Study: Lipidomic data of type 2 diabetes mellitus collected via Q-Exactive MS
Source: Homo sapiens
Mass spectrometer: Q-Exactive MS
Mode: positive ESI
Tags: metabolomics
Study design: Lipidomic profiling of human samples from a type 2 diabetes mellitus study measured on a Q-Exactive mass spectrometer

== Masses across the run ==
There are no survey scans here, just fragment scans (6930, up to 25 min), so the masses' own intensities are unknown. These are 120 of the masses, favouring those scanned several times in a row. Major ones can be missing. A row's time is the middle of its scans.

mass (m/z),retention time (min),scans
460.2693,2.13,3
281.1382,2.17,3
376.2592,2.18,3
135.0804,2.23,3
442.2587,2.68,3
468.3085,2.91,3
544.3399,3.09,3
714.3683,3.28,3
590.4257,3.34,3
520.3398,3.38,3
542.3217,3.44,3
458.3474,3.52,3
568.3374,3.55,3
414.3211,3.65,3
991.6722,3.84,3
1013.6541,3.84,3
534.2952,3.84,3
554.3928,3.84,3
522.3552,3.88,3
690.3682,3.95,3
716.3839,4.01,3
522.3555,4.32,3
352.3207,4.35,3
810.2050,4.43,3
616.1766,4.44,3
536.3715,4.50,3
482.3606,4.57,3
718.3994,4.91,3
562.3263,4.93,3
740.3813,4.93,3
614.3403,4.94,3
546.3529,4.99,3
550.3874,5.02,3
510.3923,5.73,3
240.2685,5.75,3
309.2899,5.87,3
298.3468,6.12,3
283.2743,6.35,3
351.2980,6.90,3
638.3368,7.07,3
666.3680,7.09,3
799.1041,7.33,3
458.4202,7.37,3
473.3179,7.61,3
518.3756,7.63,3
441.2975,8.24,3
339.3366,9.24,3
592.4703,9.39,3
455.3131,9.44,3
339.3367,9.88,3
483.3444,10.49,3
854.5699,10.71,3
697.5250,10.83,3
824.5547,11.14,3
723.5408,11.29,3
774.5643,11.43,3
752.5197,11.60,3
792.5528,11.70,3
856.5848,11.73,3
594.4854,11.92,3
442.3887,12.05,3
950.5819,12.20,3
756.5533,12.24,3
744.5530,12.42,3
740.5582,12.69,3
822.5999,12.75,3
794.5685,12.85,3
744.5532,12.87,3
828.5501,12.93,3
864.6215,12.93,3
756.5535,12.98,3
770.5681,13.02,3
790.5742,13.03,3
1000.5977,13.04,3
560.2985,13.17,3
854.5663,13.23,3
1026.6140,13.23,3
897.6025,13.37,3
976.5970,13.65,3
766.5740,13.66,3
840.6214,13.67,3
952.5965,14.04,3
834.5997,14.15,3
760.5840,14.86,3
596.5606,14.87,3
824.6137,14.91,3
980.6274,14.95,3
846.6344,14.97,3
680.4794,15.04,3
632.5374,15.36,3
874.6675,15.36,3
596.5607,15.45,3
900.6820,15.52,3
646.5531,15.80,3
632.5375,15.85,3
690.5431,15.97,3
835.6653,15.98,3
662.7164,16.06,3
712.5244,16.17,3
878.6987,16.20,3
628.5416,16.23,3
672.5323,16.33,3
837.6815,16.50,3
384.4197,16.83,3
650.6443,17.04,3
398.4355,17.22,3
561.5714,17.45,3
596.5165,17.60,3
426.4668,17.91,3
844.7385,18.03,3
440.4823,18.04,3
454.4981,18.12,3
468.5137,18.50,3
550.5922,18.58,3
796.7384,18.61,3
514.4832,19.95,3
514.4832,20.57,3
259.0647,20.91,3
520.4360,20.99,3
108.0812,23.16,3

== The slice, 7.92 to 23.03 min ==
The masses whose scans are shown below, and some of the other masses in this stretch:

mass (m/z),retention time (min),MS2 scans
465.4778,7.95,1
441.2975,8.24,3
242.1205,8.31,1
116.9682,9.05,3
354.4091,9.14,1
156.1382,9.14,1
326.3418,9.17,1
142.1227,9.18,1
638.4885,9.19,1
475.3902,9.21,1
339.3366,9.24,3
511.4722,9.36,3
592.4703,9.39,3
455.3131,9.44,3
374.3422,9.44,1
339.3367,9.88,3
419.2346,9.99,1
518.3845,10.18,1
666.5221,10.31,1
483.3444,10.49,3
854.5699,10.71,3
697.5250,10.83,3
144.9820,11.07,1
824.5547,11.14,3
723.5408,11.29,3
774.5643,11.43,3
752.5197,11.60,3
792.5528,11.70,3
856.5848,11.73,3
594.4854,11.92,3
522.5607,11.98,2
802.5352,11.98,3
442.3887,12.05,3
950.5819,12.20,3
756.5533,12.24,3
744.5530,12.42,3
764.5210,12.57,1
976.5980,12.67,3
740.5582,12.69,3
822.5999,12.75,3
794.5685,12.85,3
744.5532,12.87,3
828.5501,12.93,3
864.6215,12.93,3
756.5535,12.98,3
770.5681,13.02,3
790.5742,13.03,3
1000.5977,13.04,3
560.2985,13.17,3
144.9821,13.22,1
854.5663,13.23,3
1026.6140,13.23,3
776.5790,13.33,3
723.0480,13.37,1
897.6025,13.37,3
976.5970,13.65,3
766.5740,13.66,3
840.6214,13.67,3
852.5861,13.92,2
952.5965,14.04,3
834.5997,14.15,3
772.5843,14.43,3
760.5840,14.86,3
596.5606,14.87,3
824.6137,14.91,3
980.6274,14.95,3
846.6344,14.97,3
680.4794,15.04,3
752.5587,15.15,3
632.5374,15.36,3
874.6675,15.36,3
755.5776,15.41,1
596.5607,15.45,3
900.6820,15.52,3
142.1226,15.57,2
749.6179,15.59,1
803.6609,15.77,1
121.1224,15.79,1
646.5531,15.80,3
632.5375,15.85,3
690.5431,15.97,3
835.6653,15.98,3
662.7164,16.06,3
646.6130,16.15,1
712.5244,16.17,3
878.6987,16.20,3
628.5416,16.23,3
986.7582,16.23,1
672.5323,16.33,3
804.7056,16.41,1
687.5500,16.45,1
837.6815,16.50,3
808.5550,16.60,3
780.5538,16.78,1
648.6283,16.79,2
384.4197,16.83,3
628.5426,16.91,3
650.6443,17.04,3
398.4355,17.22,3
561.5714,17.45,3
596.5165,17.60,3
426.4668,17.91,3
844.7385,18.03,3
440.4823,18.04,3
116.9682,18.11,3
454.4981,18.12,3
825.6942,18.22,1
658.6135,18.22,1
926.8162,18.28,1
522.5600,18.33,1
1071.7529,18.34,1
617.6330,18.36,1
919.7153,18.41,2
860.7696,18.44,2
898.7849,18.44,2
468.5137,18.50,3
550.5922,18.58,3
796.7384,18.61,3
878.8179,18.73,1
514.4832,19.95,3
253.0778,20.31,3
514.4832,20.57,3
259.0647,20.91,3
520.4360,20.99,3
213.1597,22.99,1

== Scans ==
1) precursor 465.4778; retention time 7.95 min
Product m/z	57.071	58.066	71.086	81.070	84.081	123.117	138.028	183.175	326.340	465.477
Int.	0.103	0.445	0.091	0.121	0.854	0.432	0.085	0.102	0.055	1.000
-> By mass alone: 123.117 C9H15+, 84.081 C5H10N+, 81.070 C6H9+, 71.086 C5H11+, 57.071 C4H9+.

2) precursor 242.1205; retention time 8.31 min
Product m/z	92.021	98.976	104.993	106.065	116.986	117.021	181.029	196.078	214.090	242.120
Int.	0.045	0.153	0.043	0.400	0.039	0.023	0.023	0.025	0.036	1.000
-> By mass alone: 106.065 C7H8N+.

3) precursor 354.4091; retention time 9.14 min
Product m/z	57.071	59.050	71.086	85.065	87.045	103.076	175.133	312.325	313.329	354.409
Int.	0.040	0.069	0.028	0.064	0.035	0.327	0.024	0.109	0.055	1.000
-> By mass alone: 103.076 C5H11O2+, 87.045 C4H7O2+, 85.065 C5H9O+, 71.086 C5H11+.

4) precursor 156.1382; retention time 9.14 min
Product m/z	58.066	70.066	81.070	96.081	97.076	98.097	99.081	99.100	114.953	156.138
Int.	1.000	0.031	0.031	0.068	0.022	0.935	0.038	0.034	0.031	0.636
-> Tentatively Triacetonamine, CC1(C)CC(=O)CC(C)(C)N1 (C9H17NO, [M+H]+). (p = 0.66).
Annotated peaks: 156.138: C9H18NO+ precursor | 98.097: C6H12N+ | 96.081: C6H10N+ | 58.066: C3H8N+
Chance of each structure for C9H17NO [M+H]+: Triacetonamine, CC1(C)CC(=O)CC(C)(C)N1: 0.66 | not listed: 0.34

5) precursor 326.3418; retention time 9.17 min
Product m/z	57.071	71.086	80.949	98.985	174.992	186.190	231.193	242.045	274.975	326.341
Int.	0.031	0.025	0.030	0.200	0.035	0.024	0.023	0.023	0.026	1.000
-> Best ion formula, uncertain: C21H44NO+.

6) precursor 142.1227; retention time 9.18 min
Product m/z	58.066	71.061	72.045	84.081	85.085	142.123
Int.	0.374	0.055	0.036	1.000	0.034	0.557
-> Likely formula C8H15NO ([M+H]+, ion C8H16NO+). (p = 0.72).
Annotated peaks: 142.123: C8H16NO+ precursor | 84.081: C5H10N+ | 58.066: C3H8N+

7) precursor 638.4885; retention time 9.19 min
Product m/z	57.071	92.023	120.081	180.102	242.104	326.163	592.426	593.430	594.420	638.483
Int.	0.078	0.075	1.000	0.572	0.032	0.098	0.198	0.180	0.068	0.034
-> By mass alone: 120.081 C8H10N+, 57.071 C4H9+.

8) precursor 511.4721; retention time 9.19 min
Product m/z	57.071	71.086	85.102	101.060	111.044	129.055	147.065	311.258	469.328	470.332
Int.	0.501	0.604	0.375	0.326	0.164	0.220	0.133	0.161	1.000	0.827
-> The ion is C32H63O4+. (p = 0.99). Likely class: Fatty Acyls.
Annotated peaks: 311.258: C19H35O3+ | 147.065: C6H11O4+ | 129.055: C6H9O3+ | 111.044: C6H7O2+ | 101.060: C5H9O2+ | 85.102: C6H13+ | 71.086: C5H11+ | 57.071: C4H9+

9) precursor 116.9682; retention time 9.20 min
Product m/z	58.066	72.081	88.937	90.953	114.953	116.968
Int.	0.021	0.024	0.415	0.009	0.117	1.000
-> Reads as inorganic or metal-containing ion. (p = 0.80)

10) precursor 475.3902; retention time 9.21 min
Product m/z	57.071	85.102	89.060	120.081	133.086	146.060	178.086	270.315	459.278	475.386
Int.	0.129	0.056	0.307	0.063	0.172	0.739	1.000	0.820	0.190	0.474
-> Best ion formula, uncertain: C29H51N2O3+. (p = 0.53).
Annotated peaks: 475.386: C29H51N2O3+ precursor | 178.086: C10H12NO2+ | 146.060: C9H8NO+ | 120.081: C8H10N+ | 85.102: C6H13+ | 57.071: C4H9+
Chance of each structure for C29H50N2O3 [M+H]+: CCCCCCCCCCCCCCCCCCNC(=O)C(Cc1ccccc1)NC(=O)OC (in silico): 0.19 | not listed: 0.81

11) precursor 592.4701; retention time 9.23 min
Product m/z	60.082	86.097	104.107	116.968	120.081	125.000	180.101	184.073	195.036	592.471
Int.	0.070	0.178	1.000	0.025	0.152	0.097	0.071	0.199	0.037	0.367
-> Probably LPC O-24:1, C32H66NO6P, as [M+H]+. (p = 0.90).
Annotated peaks: 592.471: C32H67NO6P+ precursor | 184.073: C5H15NO4P+ | 125.000: C2H6O4P+ | 120.081: C8H10N+ | 104.107: C5H14NO+ | 86.097: C5H12N+ | 60.082: C3H10N+

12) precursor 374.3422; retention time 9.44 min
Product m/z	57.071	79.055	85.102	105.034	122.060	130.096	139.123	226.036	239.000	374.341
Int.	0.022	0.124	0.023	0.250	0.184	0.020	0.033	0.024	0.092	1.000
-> Likely N-octadecylbenzamide, CCCCCCCCCCCCCCCCCCNC(=O)c1ccccc1 or a close isomer (C25H43NO, [M+H]+). (p = 0.73). Likely class: Benzene and substituted derivatives.
Annotated peaks: 374.341: C25H44NO+ precursor | 122.060: C7H8NO+ | 105.034: C7H5O+ | 85.102: C6H13+ | 79.055: C6H7+ | 57.071: C4H9+

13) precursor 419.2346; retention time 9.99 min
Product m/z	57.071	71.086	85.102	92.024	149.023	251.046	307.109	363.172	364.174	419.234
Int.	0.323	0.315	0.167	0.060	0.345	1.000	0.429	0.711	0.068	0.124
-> Likely formula C24H35O4P ([M+H]+, ion C24H36O4P+). (p = 0.95). Likely class: Organic phosphoric acids and derivatives.
Annotated peaks: 419.234: C24H36O4P+ precursor | 363.172: C20H28O4P+ | 307.109: C16H20O4P+ | 85.102: C6H13+ | 71.086: C5H11+ | 57.071: C4H9+
Chance of each structure for C24H35O4P [M+H]+: CC(C)(C)c1ccc(OP(=O)(O)Oc2ccccc2C(C)(C)C)c(C(C)(C)C)c1: 0.22 | CC(C)(C)c1ccc(OP(=O)(O)Oc2ccc(C(C)(C)C)cc2C(C)(C)C)cc1 (in silico): 0.05 | not listed: 0.73

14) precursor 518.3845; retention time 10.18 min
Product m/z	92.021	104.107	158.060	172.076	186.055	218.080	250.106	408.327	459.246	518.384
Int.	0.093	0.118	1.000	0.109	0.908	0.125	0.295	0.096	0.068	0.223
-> By mass alone: 104.107 C5H14NO+.

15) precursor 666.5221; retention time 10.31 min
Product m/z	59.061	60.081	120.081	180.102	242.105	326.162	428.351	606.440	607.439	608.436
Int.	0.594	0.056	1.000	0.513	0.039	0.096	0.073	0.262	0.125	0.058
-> By mass alone: 120.081 C8H10N+, 60.081 C3H10N+, 59.061 C2H7N2+.

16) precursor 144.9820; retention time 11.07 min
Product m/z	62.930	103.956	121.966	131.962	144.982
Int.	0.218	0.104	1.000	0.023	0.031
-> Reads as inorganic or metal-containing ion. (p = 0.80)

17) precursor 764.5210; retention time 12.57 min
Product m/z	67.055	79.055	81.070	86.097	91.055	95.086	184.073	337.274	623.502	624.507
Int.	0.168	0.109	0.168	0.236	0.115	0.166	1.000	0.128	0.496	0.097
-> Best ion formula, uncertain: C43H75NO8P+. (p = 0.76). Likely class: Glycerophospholipids.
Annotated peaks: 337.274: C21H37O3+ | 184.073: C5H15NO4P+ | 95.086: C7H11+ | 91.055: C7H7+ | 86.097: C5H12N+ | 81.070: C6H9+ | 79.055: C6H7+ | 67.055: C5H7+

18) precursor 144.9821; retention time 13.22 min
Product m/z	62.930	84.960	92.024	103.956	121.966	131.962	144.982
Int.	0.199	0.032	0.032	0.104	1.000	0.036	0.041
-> Reads as inorganic or metal-containing ion. (p = 0.80)

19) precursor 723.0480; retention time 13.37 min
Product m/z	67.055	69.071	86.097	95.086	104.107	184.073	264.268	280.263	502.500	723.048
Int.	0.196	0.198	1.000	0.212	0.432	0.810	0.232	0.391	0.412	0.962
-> By mass alone: 104.107 C5H14NO+, 95.086 C7H11+, 86.097 C5H12N+, 69.071 C5H9+, 67.055 C5H7+.

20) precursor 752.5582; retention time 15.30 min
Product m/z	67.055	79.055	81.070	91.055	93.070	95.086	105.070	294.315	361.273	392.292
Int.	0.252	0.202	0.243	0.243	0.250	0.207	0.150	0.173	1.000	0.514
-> The ion is C43H79NO7P+. (p = 0.99). Likely class: Glycerophospholipids.
Annotated peaks: 392.292: C24H40O4+• | 105.070: C8H9+ | 95.086: C7H11+ | 93.070: C7H9+ | 91.055: C7H7+ | 81.070: C6H9+ | 79.055: C6H7+ | 67.055: C5H7+

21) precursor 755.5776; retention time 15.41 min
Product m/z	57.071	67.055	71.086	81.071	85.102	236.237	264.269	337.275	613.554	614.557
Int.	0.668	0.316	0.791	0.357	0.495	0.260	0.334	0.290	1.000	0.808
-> By mass alone: 85.102 C6H13+, 81.071 C6H9+, 71.086 C5H11+, 67.055 C5H7+.

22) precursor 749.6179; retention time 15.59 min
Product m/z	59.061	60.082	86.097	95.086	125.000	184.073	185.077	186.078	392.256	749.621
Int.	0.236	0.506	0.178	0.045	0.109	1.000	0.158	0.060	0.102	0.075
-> By mass alone: 86.097 C5H12N+, 60.082 C3H10N+, 59.061 C2H7N2+.

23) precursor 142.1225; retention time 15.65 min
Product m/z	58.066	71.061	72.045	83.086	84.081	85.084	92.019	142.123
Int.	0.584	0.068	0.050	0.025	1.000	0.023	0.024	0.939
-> Likely formula C8H15NO ([M+H]+, ion C8H16NO+). (p = 0.72).
Annotated peaks: 142.123: C8H16NO+ precursor | 84.081: C5H10N+ | 72.045: C3H6NO+ | 58.066: C3H8N+

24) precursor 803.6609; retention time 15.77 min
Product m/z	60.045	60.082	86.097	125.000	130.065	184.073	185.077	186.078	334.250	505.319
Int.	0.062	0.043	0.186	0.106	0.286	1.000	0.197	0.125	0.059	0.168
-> By mass alone: 130.065 C9H8N+, 86.097 C5H12N+, 60.045 C2H6NO+.

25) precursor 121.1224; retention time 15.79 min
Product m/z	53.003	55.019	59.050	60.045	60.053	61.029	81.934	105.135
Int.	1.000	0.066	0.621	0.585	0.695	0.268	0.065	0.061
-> Unknown.

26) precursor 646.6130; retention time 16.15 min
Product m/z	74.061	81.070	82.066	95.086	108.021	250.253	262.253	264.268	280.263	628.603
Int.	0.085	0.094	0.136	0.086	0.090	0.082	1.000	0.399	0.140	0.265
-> The ion is C42H80NO3+.

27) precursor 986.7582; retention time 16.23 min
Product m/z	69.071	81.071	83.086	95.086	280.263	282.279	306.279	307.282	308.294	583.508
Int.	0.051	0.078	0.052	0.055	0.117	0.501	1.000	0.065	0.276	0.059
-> By mass alone: 95.086 C7H11+, 83.086 C6H11+, 81.071 C6H9+, 69.071 C5H9+.

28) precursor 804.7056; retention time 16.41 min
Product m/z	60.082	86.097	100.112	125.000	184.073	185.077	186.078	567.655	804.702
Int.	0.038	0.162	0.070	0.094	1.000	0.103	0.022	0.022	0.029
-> By mass alone: 100.112 C6H14N+, 86.097 C5H12N+.

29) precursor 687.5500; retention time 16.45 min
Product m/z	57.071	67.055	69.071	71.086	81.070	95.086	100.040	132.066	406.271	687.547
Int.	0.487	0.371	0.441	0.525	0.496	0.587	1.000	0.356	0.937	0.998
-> By mass alone: 132.066 C5H10NO3+, 100.040 C4H6NO2+, 95.086 C7H11+, 81.070 C6H9+, 71.086 C5H11+, 69.071 C5H9+, 67.055 C5H7+, 57.071 C4H9+.

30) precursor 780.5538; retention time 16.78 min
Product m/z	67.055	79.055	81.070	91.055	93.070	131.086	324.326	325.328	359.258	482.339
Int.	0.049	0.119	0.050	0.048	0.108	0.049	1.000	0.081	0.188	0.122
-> The ion is C44H79NO8P+.

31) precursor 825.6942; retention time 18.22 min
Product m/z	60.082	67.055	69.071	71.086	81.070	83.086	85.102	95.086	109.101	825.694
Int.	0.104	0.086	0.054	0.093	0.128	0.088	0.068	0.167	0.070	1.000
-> By mass alone: 109.101 C8H13+, 95.086 C7H11+, 85.102 C6H13+, 83.086 C6H11+, 81.070 C6H9+, 71.086 C5H11+, 69.071 C5H9+, 67.055 C5H7+, 60.082 C3H10N+.

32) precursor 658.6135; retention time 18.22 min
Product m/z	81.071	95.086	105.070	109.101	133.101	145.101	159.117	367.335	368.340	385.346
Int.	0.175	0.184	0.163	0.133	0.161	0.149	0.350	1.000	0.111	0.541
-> The ion is C43H80NO3+.

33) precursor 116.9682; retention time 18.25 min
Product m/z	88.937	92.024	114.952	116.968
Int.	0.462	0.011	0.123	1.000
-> Reads as inorganic or metal-containing ion. (p = 0.80)

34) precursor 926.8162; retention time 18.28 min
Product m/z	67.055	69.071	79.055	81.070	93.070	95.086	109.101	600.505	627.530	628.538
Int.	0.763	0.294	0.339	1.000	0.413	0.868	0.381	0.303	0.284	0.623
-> Likely formula C59H104O6 ([M+NH4]+, ion C59H108NO6+). (p = 0.83).
Annotated peaks: 109.101: C8H13+ | 95.086: C7H11+ | 93.070: C7H9+ | 81.070: C6H9+ | 79.055: C6H7+ | 69.071: C5H9+ | 67.055: C5H7+

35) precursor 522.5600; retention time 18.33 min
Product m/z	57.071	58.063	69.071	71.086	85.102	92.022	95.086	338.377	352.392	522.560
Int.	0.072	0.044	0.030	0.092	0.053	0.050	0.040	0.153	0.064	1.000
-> By mass alone: 95.086 C7H11+, 85.102 C6H13+, 71.086 C5H11+, 69.071 C5H9+.

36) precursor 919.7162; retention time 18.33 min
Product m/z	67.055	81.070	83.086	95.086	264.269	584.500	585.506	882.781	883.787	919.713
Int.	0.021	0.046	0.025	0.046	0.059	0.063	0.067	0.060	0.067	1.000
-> By mass alone: 95.086 C7H11+, 83.086 C6H11+, 81.070 C6H9+, 67.055 C5H7+.

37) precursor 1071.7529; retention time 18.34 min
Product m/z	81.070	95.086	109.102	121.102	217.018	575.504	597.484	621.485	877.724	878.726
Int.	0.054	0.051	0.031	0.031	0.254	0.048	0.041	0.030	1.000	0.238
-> By mass alone: 95.086 C7H11+, 81.070 C6H9+.

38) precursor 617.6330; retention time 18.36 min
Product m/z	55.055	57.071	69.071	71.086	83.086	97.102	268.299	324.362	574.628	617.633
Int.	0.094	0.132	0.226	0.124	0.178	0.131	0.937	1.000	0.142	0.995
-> Best ion formula, uncertain: C41H81N2O+.

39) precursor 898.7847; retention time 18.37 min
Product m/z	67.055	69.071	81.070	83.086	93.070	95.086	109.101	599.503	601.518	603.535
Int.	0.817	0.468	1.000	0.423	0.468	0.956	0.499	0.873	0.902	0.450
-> [M+NH4]+ of TG 54:5, C57H100O6 (rule-based lipid annotation).
Annotated peaks: 603.535: C39H71O4+ | 599.503: C39H67O4+ | 109.101: C8H13+ | 95.086: C7H11+ | 93.070: C7H9+ | 83.086: C6H11+ | 81.070: C6H9+ | 69.071: C5H9+ | 67.055: C5H7+

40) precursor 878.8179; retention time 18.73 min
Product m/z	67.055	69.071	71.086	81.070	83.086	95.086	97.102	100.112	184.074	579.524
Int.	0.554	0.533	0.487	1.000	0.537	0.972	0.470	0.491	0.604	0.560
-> By mass alone: 100.112 C6H14N+, 97.102 C7H13+, 95.086 C7H11+, 83.086 C6H11+, 81.070 C6H9+, 71.086 C5H11+, 69.071 C5H9+, 67.055 C5H7+.

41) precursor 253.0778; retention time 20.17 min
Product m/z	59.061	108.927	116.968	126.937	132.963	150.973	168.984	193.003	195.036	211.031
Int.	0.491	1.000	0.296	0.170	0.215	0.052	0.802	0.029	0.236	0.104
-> Mass differences fit C3H6 to 211.031. By mass alone: 59.061 C2H7N2+.

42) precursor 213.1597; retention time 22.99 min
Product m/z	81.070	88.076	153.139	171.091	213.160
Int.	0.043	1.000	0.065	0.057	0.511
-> Likely formula C11H20N2O2 ([M+H]+, ion C11H21N2O2+). (p = 0.89).
Annotated peaks: 213.160: C11H21N2O2+ precursor | 153.139: C9H17N2+ | 88.076: C4H10NO+ | 81.070: C6H9+

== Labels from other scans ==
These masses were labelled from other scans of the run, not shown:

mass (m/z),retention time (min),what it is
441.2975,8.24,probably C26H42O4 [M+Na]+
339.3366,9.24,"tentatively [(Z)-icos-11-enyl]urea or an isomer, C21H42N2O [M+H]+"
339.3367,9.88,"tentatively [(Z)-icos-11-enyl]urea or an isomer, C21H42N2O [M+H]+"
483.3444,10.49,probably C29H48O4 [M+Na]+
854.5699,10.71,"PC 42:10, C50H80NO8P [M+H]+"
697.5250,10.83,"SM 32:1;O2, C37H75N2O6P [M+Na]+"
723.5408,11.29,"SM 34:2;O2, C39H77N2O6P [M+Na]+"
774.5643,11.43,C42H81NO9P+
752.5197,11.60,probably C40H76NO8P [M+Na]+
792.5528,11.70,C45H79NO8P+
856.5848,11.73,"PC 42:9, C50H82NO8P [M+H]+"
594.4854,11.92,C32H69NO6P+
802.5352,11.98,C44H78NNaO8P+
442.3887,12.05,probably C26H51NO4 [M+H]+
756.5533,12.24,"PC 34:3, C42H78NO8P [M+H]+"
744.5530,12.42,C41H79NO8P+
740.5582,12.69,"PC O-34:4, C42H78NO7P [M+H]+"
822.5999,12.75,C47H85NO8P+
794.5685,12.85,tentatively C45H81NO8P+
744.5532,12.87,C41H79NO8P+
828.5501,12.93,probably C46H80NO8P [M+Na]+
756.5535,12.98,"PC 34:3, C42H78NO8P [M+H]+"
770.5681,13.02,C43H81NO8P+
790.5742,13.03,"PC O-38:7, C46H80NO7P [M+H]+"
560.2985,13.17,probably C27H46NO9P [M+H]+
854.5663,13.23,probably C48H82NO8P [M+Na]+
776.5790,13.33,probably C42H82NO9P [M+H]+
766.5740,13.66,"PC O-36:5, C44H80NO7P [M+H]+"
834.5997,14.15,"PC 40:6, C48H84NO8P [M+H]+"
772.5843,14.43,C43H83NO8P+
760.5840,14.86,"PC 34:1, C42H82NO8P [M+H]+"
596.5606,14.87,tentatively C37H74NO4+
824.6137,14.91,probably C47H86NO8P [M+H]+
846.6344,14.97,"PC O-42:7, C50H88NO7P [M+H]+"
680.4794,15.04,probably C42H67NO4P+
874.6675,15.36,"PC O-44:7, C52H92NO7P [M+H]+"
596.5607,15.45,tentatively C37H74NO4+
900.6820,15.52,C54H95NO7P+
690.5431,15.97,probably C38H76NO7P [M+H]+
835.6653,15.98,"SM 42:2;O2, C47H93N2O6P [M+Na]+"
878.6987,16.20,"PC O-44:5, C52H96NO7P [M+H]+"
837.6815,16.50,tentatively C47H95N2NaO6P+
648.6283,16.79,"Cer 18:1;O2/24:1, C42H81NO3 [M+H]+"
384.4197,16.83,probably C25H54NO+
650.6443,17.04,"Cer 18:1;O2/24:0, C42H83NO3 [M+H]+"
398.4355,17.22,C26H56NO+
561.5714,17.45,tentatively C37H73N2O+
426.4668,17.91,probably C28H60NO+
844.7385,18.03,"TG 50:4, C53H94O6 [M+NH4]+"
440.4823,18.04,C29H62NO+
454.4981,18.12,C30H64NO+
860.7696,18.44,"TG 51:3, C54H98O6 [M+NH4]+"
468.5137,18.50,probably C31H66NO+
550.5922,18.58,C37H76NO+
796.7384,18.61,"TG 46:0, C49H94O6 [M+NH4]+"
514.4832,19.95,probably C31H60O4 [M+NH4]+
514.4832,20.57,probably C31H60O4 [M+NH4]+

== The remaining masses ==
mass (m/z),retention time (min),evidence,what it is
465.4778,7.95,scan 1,unlabelled
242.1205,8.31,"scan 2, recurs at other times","unlabelled (perhaps background, or a peak's tail)"
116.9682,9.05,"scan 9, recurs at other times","probably an inorganic or metal-containing ion (perhaps background, or a peak's tail)"
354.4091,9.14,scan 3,unlabelled
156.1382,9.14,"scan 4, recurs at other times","tentatively Triacetonamine, C9H17NO [M+H]+, usually a lab contaminant (perhaps background, or a peak's tail)"
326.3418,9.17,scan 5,tentatively C21H44NO+
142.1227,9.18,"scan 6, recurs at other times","probably C8H15NO [M+H]+ (perhaps background, or a peak's tail)"
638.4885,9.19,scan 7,unlabelled
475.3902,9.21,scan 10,tentatively C29H51N2O3+
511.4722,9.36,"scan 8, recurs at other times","C32H63O4+ (perhaps background, or a peak's tail)"
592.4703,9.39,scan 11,"likely LPC O-24:1, C32H66NO6P [M+H]+"
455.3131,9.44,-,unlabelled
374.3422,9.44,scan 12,"likely N-octadecylbenzamide or an isomer, C25H43NO [M+H]+"
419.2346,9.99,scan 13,probably C24H35O4P [M+H]+
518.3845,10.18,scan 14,unlabelled
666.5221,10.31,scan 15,unlabelled
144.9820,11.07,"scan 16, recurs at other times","probably an inorganic or metal-containing ion (perhaps background, or a peak's tail)"
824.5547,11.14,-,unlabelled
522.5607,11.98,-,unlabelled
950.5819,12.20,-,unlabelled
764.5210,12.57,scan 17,tentatively C43H75NO8P+
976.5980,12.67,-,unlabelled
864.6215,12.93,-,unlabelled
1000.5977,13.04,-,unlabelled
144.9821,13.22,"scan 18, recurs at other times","probably an inorganic or metal-containing ion (perhaps background, or a peak's tail)"
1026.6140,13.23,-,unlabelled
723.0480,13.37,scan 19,unlabelled
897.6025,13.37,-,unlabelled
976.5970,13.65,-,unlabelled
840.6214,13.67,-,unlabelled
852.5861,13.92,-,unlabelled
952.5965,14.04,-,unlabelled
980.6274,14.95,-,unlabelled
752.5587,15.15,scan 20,C43H79NO7P+
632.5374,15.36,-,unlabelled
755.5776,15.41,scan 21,unlabelled
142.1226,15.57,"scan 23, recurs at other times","probably C8H15NO [M+H]+ (perhaps background, or a peak's tail)"
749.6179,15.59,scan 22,unlabelled
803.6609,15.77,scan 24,unlabelled
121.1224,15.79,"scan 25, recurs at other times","unlabelled (perhaps background, or a peak's tail)"
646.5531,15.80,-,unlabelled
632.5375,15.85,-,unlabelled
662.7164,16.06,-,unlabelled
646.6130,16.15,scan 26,probably C42H80NO3+
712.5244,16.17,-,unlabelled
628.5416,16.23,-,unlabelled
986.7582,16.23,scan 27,unlabelled
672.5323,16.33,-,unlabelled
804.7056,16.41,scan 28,unlabelled
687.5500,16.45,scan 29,unlabelled
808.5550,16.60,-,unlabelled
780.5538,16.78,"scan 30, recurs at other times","probably C44H79NO8P+ (perhaps background, or a peak's tail)"
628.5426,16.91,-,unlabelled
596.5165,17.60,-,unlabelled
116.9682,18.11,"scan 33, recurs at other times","probably an inorganic or metal-containing ion (perhaps background, or a peak's tail)"
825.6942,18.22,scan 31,unlabelled
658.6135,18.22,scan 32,probably C43H80NO3+
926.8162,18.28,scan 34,probably C59H104O6 [M+NH4]+
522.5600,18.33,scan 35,unlabelled
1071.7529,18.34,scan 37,unlabelled
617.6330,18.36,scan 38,tentatively C41H81N2O+
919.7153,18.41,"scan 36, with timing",probably [M+K]+ of the molecule that gives 898.7849 (TG 54:5)
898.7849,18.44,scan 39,"TG 54:5, C57H100O6 [M+NH4]+"
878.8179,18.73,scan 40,unlabelled
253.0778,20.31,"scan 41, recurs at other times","unlabelled (perhaps background, or a peak's tail)"
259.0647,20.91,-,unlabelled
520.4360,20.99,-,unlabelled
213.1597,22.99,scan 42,probably C11H20N2O2 [M+H]+

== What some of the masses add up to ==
- At 18.44 min, 2 masses probably come from one molecule, TG 54:5 (C57H100O6): 898.7849 [M+NH4]+ and 919.7153 [M+K]+.